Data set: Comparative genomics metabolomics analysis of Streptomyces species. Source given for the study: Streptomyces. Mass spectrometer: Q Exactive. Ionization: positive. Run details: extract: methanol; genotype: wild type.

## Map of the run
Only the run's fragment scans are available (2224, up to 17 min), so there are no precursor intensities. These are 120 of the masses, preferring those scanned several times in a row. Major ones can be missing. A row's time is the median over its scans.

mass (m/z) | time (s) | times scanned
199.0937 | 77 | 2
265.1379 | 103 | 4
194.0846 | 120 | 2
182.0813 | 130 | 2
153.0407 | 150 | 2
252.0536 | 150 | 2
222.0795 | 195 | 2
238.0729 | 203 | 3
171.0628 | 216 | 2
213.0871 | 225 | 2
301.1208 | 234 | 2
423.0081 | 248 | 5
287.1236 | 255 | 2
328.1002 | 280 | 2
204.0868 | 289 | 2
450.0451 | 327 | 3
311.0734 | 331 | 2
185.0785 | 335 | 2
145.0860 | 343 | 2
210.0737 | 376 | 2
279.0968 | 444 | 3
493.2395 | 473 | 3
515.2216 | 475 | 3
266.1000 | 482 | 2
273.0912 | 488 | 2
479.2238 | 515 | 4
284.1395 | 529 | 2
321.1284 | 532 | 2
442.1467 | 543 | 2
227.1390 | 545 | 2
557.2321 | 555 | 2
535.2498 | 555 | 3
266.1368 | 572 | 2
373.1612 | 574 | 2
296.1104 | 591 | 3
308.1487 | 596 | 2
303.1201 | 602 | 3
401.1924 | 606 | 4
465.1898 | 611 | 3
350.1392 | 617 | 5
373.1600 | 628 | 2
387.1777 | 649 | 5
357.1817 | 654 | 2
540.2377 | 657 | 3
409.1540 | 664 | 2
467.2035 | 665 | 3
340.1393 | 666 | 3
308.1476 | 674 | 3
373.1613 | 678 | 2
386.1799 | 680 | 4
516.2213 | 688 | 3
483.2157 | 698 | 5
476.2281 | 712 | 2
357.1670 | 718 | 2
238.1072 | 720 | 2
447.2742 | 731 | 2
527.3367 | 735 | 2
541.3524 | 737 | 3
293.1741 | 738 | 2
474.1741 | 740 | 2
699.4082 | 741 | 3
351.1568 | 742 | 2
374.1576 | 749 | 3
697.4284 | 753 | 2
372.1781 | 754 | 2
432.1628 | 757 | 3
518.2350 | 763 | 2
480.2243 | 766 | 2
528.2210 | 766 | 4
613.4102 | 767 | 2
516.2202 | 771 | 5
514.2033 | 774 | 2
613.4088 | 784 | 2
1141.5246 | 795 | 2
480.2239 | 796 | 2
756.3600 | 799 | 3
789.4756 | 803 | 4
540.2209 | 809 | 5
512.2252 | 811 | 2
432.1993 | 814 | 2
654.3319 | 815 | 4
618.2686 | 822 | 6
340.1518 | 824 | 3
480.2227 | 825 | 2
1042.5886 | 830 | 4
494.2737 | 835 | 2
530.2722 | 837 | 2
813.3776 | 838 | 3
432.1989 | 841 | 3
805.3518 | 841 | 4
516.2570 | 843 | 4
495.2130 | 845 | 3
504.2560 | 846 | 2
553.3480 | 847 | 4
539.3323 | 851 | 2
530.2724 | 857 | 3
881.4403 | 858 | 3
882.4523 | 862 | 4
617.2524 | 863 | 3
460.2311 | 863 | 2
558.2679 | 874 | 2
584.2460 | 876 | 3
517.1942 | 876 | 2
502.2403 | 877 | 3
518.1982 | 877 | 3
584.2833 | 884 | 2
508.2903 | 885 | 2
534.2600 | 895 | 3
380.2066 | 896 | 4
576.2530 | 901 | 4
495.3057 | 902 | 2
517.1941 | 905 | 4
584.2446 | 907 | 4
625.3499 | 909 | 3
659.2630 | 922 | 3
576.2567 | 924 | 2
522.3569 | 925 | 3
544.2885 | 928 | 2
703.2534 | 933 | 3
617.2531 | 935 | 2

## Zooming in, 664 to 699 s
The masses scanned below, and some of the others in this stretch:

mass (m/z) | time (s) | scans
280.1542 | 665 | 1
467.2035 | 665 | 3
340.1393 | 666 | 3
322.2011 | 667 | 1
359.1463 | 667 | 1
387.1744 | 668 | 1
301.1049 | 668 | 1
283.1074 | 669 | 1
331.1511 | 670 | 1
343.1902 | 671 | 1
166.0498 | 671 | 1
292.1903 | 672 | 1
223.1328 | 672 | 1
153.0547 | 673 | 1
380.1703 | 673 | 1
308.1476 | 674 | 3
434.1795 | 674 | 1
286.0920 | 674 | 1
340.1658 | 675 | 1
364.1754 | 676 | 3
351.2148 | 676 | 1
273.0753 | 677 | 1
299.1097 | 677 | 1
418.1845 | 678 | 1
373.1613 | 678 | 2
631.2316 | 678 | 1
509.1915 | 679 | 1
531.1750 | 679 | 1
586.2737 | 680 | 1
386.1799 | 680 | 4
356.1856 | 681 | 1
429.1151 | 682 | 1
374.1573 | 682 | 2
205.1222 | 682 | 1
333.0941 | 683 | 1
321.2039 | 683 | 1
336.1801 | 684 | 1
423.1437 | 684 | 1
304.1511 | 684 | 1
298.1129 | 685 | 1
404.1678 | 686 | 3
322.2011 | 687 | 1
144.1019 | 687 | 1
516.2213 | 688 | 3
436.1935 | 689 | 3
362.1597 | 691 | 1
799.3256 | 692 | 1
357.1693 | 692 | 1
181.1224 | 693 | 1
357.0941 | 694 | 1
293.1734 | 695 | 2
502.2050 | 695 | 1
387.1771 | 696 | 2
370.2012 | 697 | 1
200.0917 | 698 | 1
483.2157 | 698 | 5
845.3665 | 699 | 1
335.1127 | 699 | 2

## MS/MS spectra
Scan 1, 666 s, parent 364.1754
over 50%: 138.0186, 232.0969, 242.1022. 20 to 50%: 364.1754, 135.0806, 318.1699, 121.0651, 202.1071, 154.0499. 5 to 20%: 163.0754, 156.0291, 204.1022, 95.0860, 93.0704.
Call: The ion is C19H26NO6+. Estimated probability 0.99.
Fragment ions:
  93.0704 C7H9+
  95.0860 C7H11+
  121.0651 C8H9O+
  135.0806 C9H11O+
  138.0186 C6H4NO3+
  154.0499 C7H8NO3+
  156.0291 C6H6NO4+
  163.0754 C10H11O2+
  202.1071 C9H16NO4+
  204.1022 C12H14NO2+
  232.0969 C13H14NO3+
  242.1022 C11H16NO5+
  318.1699 C18H24NO4+ loss of CH2O2
  364.1754 precursor

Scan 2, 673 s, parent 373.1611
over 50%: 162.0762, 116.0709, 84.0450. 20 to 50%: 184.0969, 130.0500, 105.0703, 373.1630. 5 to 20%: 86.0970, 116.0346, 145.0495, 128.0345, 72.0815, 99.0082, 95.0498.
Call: Ion formula probably C16H25N2O8+. Estimated probability 0.65.
Fragment ions:
  72.0815 C4H10N+
  84.0450 C4H6NO+
  86.0970 C5H12N+
  95.0498 C6H7O+
  99.0082 C4H3O3+
  105.0703 C8H9+
  116.0346 C4H6NO3+
  116.0709 C5H10NO2+
  128.0345 C5H6NO3+
  130.0500 C5H8NO3+
  145.0495 C6H9O4+
  162.0762 C6H12NO4+
  184.0969 C9H14NO3+
  373.1630 precursor

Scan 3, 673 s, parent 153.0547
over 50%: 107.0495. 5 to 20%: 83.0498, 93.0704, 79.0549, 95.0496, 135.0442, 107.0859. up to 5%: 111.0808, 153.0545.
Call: The ion is C8H9O3+. Estimated probability 1.00.
Fragment ions:
  79.0549 C6H7+ loss of C2H2O3
  83.0498 C5H7O+ loss of C3H2O2
  95.0496 C6H7O+ loss of C2H2O2
  107.0495 C7H7O+ loss of CH2O2
  135.0442 C8H7O2+ loss of H2O
  153.0545 precursor

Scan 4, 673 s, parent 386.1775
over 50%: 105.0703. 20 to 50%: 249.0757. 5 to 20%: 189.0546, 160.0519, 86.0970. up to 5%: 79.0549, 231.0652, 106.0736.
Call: Low-mass fragments fit 105.0703 C8H9+, 86.0970 C5H12N+.

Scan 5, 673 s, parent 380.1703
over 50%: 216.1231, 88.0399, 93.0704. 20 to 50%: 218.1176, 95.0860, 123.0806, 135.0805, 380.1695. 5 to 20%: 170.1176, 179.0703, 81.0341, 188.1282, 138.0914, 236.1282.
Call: Likely formula C19H25NO7 ([M+H]+, ion C19H26NO7+). Estimated probability 0.76.
Fragment ions:
  81.0341 C5H5O+
  88.0399 C3H6NO2+
  93.0704 C7H9+
  95.0860 C7H11+
  123.0806 C8H11O+
  135.0805 C9H11O+
  138.0914 C8H12NO+
  170.1176 C9H16NO2+
  179.0703 C10H11O3+
  188.1282 C9H18NO3+
  216.1231 C10H18NO4+
  218.1176 C13H16NO2+
  236.1282 C13H18NO3+
  380.1695 precursor

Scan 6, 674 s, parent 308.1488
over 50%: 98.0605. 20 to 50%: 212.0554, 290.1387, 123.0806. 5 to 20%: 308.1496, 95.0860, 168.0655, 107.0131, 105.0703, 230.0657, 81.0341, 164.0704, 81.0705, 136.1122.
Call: Ion formula probably C16H22NO5+. Estimated probability 0.72.
Fragment ions:
  81.0341 C5H5O+
  81.0705 C6H9+
  95.0860 C7H11+
  98.0605 C5H8NO+
  105.0703 C8H9+
  123.0806 C8H11O+
  136.1122 C9H14N+
  164.0704 C9H10NO2+
  168.0655 C8H10NO3+
  212.0554 C9H10NO5+ loss of C7H12
  290.1387 C16H20NO4+ loss of H2O
  308.1496 precursor

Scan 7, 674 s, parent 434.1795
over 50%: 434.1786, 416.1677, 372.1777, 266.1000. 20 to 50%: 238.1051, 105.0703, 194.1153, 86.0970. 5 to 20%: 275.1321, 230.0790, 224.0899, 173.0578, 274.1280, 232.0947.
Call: Low-mass fragments fit 105.0703 C8H9+, 86.0970 C5H12N+. Commonly read as 86.0970 (leucine or isoleucine immonium), though other structures fit. Candidate ion formulas, none certain: C20H29NNaO8+, score 0.41.

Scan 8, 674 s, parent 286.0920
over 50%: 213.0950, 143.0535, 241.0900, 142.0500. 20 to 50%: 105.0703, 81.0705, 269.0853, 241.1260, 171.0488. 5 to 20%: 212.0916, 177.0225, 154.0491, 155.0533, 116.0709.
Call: Mass differences fit C2H2O3 to 212.0916, C5H8O4 to 154.0491. Low-mass fragments fit 142.0500 C6H8NO3+, 116.0709 C5H10NO2+, 105.0703 C8H9+, 81.0705 C6H9+.

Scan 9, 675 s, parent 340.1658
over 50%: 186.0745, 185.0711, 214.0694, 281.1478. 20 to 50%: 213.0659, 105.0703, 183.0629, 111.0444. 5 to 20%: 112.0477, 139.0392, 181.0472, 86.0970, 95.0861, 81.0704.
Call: Ion formula probably C19H22N3O3+. Much of the strong signal is not assigned to this ion.

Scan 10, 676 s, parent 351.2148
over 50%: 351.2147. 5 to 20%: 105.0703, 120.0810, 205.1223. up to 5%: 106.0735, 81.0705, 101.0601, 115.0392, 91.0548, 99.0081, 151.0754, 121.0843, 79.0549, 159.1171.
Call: Low-mass fragments fit 159.1171 C12H15+, 120.0810 C8H10N+, 115.0392 C5H7O3+, 105.0703 C8H9+, 101.0601 C5H9O2+, 99.0081 C4H3O3+, 91.0548 C7H7+, 81.0705 C6H9+, 79.0549 C6H7+. Commonly read as 120.0810 (phenylalanine immonium), 91.0548 (benzyl or tropylium), though other structures fit.

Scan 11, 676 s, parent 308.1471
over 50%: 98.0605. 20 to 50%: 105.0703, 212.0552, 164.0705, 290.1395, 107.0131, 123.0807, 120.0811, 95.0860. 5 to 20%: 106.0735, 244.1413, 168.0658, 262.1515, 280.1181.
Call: Ion formula probably C16H22NO5+. Estimated probability 0.72.
Fragment ions:
  95.0860 C7H11+
  98.0605 C5H8NO+
  105.0703 C8H9+
  120.0811 C8H10N+
  123.0807 C8H11O+
  164.0705 C9H10NO2+
  168.0658 C8H10NO3+
  212.0552 C9H10NO5+ loss of C7H12
  280.1181 C14H18NO5+ loss of C2H4
  290.1395 C16H20NO4+ loss of H2O

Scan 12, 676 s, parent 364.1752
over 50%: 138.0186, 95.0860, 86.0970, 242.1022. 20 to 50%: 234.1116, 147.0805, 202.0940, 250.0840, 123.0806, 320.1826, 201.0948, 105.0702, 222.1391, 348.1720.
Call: Likely formula C19H25NO6 ([M+H]+, ion C19H26NO6+). Estimated probability 0.90.
Fragment ions:
  86.0970 C5H12N+
  95.0860 C7H11+
  105.0702 C8H9+
  123.0806 C8H11O+
  138.0186 C6H4NO3+
  147.0805 C10H11O+
  242.1022 C11H16NO5+
  250.0840 C13H14O5+•

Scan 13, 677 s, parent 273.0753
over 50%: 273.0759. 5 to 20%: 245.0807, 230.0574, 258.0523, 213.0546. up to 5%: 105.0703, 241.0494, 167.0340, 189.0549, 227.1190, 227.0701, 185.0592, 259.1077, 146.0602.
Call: The ion is C15H13O5+. Estimated probability 0.98.
Fragment ions:
  105.0703 C8H9+
  167.0340 C8H7O4+
  185.0592 C12H9O2+ loss of C3H4O3
  189.0549 C11H9O3+ loss of C4H4O2
  213.0546 C13H9O3+ loss of C2H4O2
  227.0701 C14H11O3+ loss of CH2O2
  230.0574 C13H10O4+•
  241.0494 C14H9O4+ loss of CH4O
  245.0807 C14H13O4+ loss of CO
  258.0523 C14H10O5+•
  273.0759 precursor

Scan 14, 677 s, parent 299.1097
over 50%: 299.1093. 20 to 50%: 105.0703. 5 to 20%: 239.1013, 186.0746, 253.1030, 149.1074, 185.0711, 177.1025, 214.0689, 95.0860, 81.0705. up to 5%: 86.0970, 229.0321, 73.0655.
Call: Low-mass fragments fit 149.1074 C9H13N2+, 105.0703 C8H9+, 95.0860 C7H11+, 86.0970 C5H12N+, 81.0705 C6H9+, 73.0655 C4H9O+. Candidate ion formulas, none certain: C10H15N6O5+, score 0.16.

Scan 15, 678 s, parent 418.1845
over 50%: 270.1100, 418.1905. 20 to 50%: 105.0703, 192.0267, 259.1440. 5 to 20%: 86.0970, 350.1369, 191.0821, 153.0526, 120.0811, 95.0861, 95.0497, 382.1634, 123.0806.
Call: Low-mass fragments fit 123.0806 C8H11O+, 120.0811 C8H10N+, 105.0703 C8H9+, 95.0861 C7H11+, 95.0497 C6H7O+, 86.0970 C5H12N+. Commonly read as 86.0970 (leucine or isoleucine immonium), though other structures fit.

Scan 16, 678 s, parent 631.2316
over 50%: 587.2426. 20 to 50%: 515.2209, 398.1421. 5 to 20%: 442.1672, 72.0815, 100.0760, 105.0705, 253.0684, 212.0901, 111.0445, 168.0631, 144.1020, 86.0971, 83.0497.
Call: Mass differences fit CO2 to 587.2426. Low-mass fragments fit 144.1020 C7H14NO2+, 111.0445 C6H7O2+, 105.0705 C8H9+, 100.0760 C5H10NO+, 86.0971 C5H12N+, 83.0497 C5H7O+, 72.0815 C4H10N+.

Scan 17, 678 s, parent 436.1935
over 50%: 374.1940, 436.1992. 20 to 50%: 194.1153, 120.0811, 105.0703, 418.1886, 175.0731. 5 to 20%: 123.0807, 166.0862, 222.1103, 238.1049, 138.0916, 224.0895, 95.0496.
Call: Low-mass fragments fit 138.0916 C8H12NO+, 123.0807 C8H11O+, 120.0811 C8H10N+, 105.0703 C8H9+, 95.0496 C6H7O+. Commonly read as 120.0811 (phenylalanine immonium), though other structures fit.

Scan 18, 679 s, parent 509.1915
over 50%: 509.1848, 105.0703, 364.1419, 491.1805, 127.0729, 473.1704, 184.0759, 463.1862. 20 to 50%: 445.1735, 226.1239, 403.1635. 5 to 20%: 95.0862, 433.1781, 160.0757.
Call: Mass differences fit H2O to 491.1805, 2 H2O to 473.1704, CH2O2 to 463.1862. Low-mass fragments fit 105.0703 C8H9+, 95.0862 C7H11+. Candidate ion formulas, none certain: C25H30N2NaO8+, score 0.10.

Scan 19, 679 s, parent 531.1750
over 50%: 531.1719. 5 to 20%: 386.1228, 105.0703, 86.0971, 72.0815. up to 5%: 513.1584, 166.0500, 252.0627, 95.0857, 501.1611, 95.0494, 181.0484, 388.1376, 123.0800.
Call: Low-mass fragments fit 105.0703 C8H9+, 95.0857 C7H11+, 95.0494 C6H7O+, 86.0971 C5H12N+, 72.0815 C4H10N+. Commonly read as 86.0971 (leucine or isoleucine immonium), though other structures fit.

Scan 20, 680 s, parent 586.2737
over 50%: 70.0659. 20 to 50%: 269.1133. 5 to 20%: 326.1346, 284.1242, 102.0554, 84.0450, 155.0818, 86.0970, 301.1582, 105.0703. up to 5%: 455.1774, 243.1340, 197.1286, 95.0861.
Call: Likely formula C25H39N5O11 ([M+H]+, ion C25H40N5O11+). Estimated probability 0.96.
Fragment ions:
  70.0659 C4H8N+
  84.0450 C4H6NO+
  86.0970 C5H12N+
  95.0861 C7H11+
  102.0554 C4H8NO2+
  105.0703 C8H9+
  155.0818 C7H11N2O2+
  197.1286 C10H17N2O2+
  243.1340 C11H19N2O4+
  269.1133 C12H17N2O5+
  284.1242 C12H18N3O5+
  326.1346 C14H20N3O6+
  455.1774 C19H27N4O9+

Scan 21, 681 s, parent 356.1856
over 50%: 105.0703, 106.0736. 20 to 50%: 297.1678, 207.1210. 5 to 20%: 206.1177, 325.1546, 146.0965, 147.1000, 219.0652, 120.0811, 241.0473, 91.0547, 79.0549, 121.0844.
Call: The ion is C21H26NO4+. Much of the strong signal is not assigned to this ion.

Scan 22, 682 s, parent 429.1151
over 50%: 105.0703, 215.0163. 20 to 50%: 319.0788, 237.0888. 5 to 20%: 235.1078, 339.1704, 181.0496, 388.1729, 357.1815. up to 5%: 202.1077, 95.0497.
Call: Low-mass fragments fit 105.0703 C8H9+.

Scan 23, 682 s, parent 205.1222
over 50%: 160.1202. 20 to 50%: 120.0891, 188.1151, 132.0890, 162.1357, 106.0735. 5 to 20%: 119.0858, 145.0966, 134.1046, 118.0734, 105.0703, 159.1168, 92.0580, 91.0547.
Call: The ion is C13H17O2+. Much of the strong signal is not assigned to this ion.

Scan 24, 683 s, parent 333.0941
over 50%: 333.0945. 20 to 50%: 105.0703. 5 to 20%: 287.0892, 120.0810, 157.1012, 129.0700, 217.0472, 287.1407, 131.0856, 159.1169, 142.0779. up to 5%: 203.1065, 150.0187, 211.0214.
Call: Mass differences fit CH2O2 to 287.0892. Candidate ion formulas, none certain: C13H21N2O4S2+, score 0.52; C15H18NaO7+, score 0.19. The first would be C13H20N2O4S2 as [M+H]+. Assuming C13H21N2O4S2+: assigned ions: 287.0892 C12H19N2O2S2+, 217.0472 C8H13N2OS2+, 211.0214 C5H11N2O3S2+, 159.1169 C12H15+, 157.1012 C12H13+, 150.0187 C7H4NO3+, 131.0856 C10H11+, 129.0700 C10H9+, 120.0810 C8H10N+, 105.0703 C8H9+.

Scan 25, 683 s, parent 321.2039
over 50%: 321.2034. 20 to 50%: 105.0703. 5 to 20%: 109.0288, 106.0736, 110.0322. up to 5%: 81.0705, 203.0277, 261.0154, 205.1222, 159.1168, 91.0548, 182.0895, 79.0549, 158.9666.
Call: Low-mass fragments fit 109.0288 C6H5O2+, 105.0703 C8H9+, 91.0548 C7H7+, 81.0705 C6H9+, 79.0549 C6H7+.

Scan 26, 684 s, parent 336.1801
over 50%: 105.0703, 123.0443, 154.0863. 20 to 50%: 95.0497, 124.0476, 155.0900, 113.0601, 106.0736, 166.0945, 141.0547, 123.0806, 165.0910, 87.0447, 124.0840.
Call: Ion formula probably C18H26NO5+. Estimated probability 0.60.
Fragment ions:
  87.0447 C4H7O2+
  95.0497 C6H7O+
  105.0703 C8H9+
  113.0601 C6H9O2+
  123.0443 C7H7O2+
  123.0806 C8H11O+
  141.0547 C7H9O3+
  154.0863 C8H12NO2+
  165.0910 C10H13O2+

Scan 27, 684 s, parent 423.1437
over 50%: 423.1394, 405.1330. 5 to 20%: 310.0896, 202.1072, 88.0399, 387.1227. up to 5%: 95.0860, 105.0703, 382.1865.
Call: Mass differences fit H2O to 405.1330. Low-mass fragments fit 105.0703 C8H9+, 95.0860 C7H11+, 88.0399 C3H6NO2+. Candidate ion formulas, none certain: C16H27N2O9S+, score 0.36.

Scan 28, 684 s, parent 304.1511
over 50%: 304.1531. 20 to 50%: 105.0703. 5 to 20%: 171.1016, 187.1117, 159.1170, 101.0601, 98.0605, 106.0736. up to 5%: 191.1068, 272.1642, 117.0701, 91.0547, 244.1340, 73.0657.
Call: Low-mass fragments fit 171.1016 C9H15O3+, 159.1170 C12H15+, 117.0701 C9H9+, 105.0703 C8H9+, 101.0601 C5H9O2+, 98.0605 C5H8NO+, 91.0547 C7H7+. Commonly read as 91.0547 (benzyl or tropylium), though other structures fit.

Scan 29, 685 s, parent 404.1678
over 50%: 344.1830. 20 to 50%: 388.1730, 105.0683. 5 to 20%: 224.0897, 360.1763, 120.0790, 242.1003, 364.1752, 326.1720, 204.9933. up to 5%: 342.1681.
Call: Ion formula probably C19H27NNaO7+. This ion alone may not settle the call. Estimated probability 0.75.
Fragment ions:
  120.0790 C6H11NNa+
  224.0897 C9H15NNaO4+
  242.1003 C9H17NNaO5+
  342.1681 C18H25NNaO4+ loss of CH2O3
  364.1752 C19H26NO6+ loss of HNaO

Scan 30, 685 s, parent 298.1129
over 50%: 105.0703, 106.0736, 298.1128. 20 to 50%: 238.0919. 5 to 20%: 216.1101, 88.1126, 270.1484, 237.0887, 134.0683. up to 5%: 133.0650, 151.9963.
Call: Mass differences fit C2H4O2 to 238.0919. Low-mass fragments fit 105.0703 C8H9+, 88.1126 C5H14N+.

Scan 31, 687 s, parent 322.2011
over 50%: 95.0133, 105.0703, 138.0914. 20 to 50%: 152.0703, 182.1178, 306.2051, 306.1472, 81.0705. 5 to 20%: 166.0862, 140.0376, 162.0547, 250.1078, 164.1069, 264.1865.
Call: The ion is C18H28NO4+. Estimated probability 0.91.
Fragment ions:
  81.0705 C6H9+
  95.0133 C5H3O2+
  105.0703 C8H9+
  138.0914 C8H12NO+
  152.0703 C8H10NO2+
  162.0547 C9H8NO2+
  164.1069 C10H14NO+
  166.0862 C9H12NO2+
  182.1178 C10H16NO2+
  250.1078 C13H16NO4+ loss of C5H12

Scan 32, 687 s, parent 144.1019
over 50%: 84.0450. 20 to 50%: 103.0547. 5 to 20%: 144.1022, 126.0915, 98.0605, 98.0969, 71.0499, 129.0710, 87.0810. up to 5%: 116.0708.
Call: The ion is C7H14NO2+. Estimated probability 0.97.
Fragment ions:
  71.0499 C4H7O+ loss of C3H7NO
  84.0450 C4H6NO+ loss of C3H8O
  87.0810 C5H11O+ loss of C2H3NO
  98.0605 C5H8NO+ loss of C2H6O
  98.0969 C6H12N+ loss of CH2O2
  116.0708 C5H10NO2+ loss of C2H4
  126.0915 C7H12NO+ loss of H2O
  144.1022 precursor

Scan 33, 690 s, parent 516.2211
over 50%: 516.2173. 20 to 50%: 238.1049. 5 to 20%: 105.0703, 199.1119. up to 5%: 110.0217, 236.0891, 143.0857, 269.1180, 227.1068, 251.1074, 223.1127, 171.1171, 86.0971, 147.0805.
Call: Low-mass fragments fit 171.1171 C13H15+, 143.0857 C11H11+, 105.0703 C8H9+, 86.0971 C5H12N+.

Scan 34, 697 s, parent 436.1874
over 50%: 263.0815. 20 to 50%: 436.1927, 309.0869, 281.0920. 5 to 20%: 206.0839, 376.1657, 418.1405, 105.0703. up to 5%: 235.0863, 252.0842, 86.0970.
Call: The ion is C24H26N3O5+. Estimated probability 0.91.
Fragment ions:
  86.0970 C5H12N+
  105.0703 C8H9+
  206.0839 C14H10N2+•
  235.0863 C15H11N2O+
  263.0815 C16H11N2O2+
  281.0920 C16H13N2O3+
  309.0869 C17H13N2O4+
  376.1657 C22H22N3O3+ loss of C2H4O2
  436.1927 precursor

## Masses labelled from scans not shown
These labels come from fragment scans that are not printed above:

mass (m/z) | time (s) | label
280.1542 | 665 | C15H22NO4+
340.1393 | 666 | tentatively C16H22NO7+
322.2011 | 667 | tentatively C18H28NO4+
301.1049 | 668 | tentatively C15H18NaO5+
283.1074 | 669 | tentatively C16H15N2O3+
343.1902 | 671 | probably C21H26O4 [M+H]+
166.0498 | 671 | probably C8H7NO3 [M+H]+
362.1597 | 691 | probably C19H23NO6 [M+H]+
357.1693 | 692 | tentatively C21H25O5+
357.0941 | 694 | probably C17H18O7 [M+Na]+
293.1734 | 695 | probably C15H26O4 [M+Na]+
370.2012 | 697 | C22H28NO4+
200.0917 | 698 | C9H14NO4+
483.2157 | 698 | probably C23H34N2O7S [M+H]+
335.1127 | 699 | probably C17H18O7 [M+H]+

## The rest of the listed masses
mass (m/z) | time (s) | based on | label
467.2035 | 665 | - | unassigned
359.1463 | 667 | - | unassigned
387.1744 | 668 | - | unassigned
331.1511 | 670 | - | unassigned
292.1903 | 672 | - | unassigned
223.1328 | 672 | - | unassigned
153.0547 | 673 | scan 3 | C8H9O3+
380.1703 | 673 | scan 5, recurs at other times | probably C19H25NO7 [M+H]+ (perhaps background, or a peak's tail)
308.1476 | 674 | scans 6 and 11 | tentatively C16H22NO5+
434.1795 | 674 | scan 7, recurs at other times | unassigned (perhaps background, or a peak's tail)
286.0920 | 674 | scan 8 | unassigned
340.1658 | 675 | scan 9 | tentatively C19H22N3O3+ (the spectrum may be mixed)
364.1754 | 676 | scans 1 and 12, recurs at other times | probably C19H25NO6 [M+H]+ (perhaps background, or a peak's tail)
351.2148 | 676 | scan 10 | unassigned
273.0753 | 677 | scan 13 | C15H13O5+
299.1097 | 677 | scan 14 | unassigned
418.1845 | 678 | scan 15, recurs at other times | unassigned (perhaps background, or a peak's tail)
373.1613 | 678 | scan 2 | tentatively C16H25N2O8+
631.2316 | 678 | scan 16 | unassigned
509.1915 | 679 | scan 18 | unassigned
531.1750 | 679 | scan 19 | unassigned
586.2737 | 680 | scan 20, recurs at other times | probably C25H39N5O11 [M+H]+ (perhaps background, or a peak's tail)
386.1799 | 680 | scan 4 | unassigned
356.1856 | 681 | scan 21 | probably C21H26NO4+ (the spectrum may be mixed)
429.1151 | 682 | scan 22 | unassigned
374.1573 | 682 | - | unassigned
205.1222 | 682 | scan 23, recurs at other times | probably C13H17O2+ (the spectrum may be mixed) (perhaps background, or a peak's tail)
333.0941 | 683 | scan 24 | unassigned
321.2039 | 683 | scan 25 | unassigned
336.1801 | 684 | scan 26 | tentatively C18H26NO5+
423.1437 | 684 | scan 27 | unassigned
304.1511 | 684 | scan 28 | unassigned
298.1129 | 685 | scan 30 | unassigned
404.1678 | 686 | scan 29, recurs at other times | tentatively C19H27NNaO7+ (perhaps background, or a peak's tail)
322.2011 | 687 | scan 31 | C18H28NO4+
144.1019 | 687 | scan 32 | C7H14NO2+
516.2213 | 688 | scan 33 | unassigned
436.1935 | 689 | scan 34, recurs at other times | C24H26N3O5+ (perhaps background, or a peak's tail)
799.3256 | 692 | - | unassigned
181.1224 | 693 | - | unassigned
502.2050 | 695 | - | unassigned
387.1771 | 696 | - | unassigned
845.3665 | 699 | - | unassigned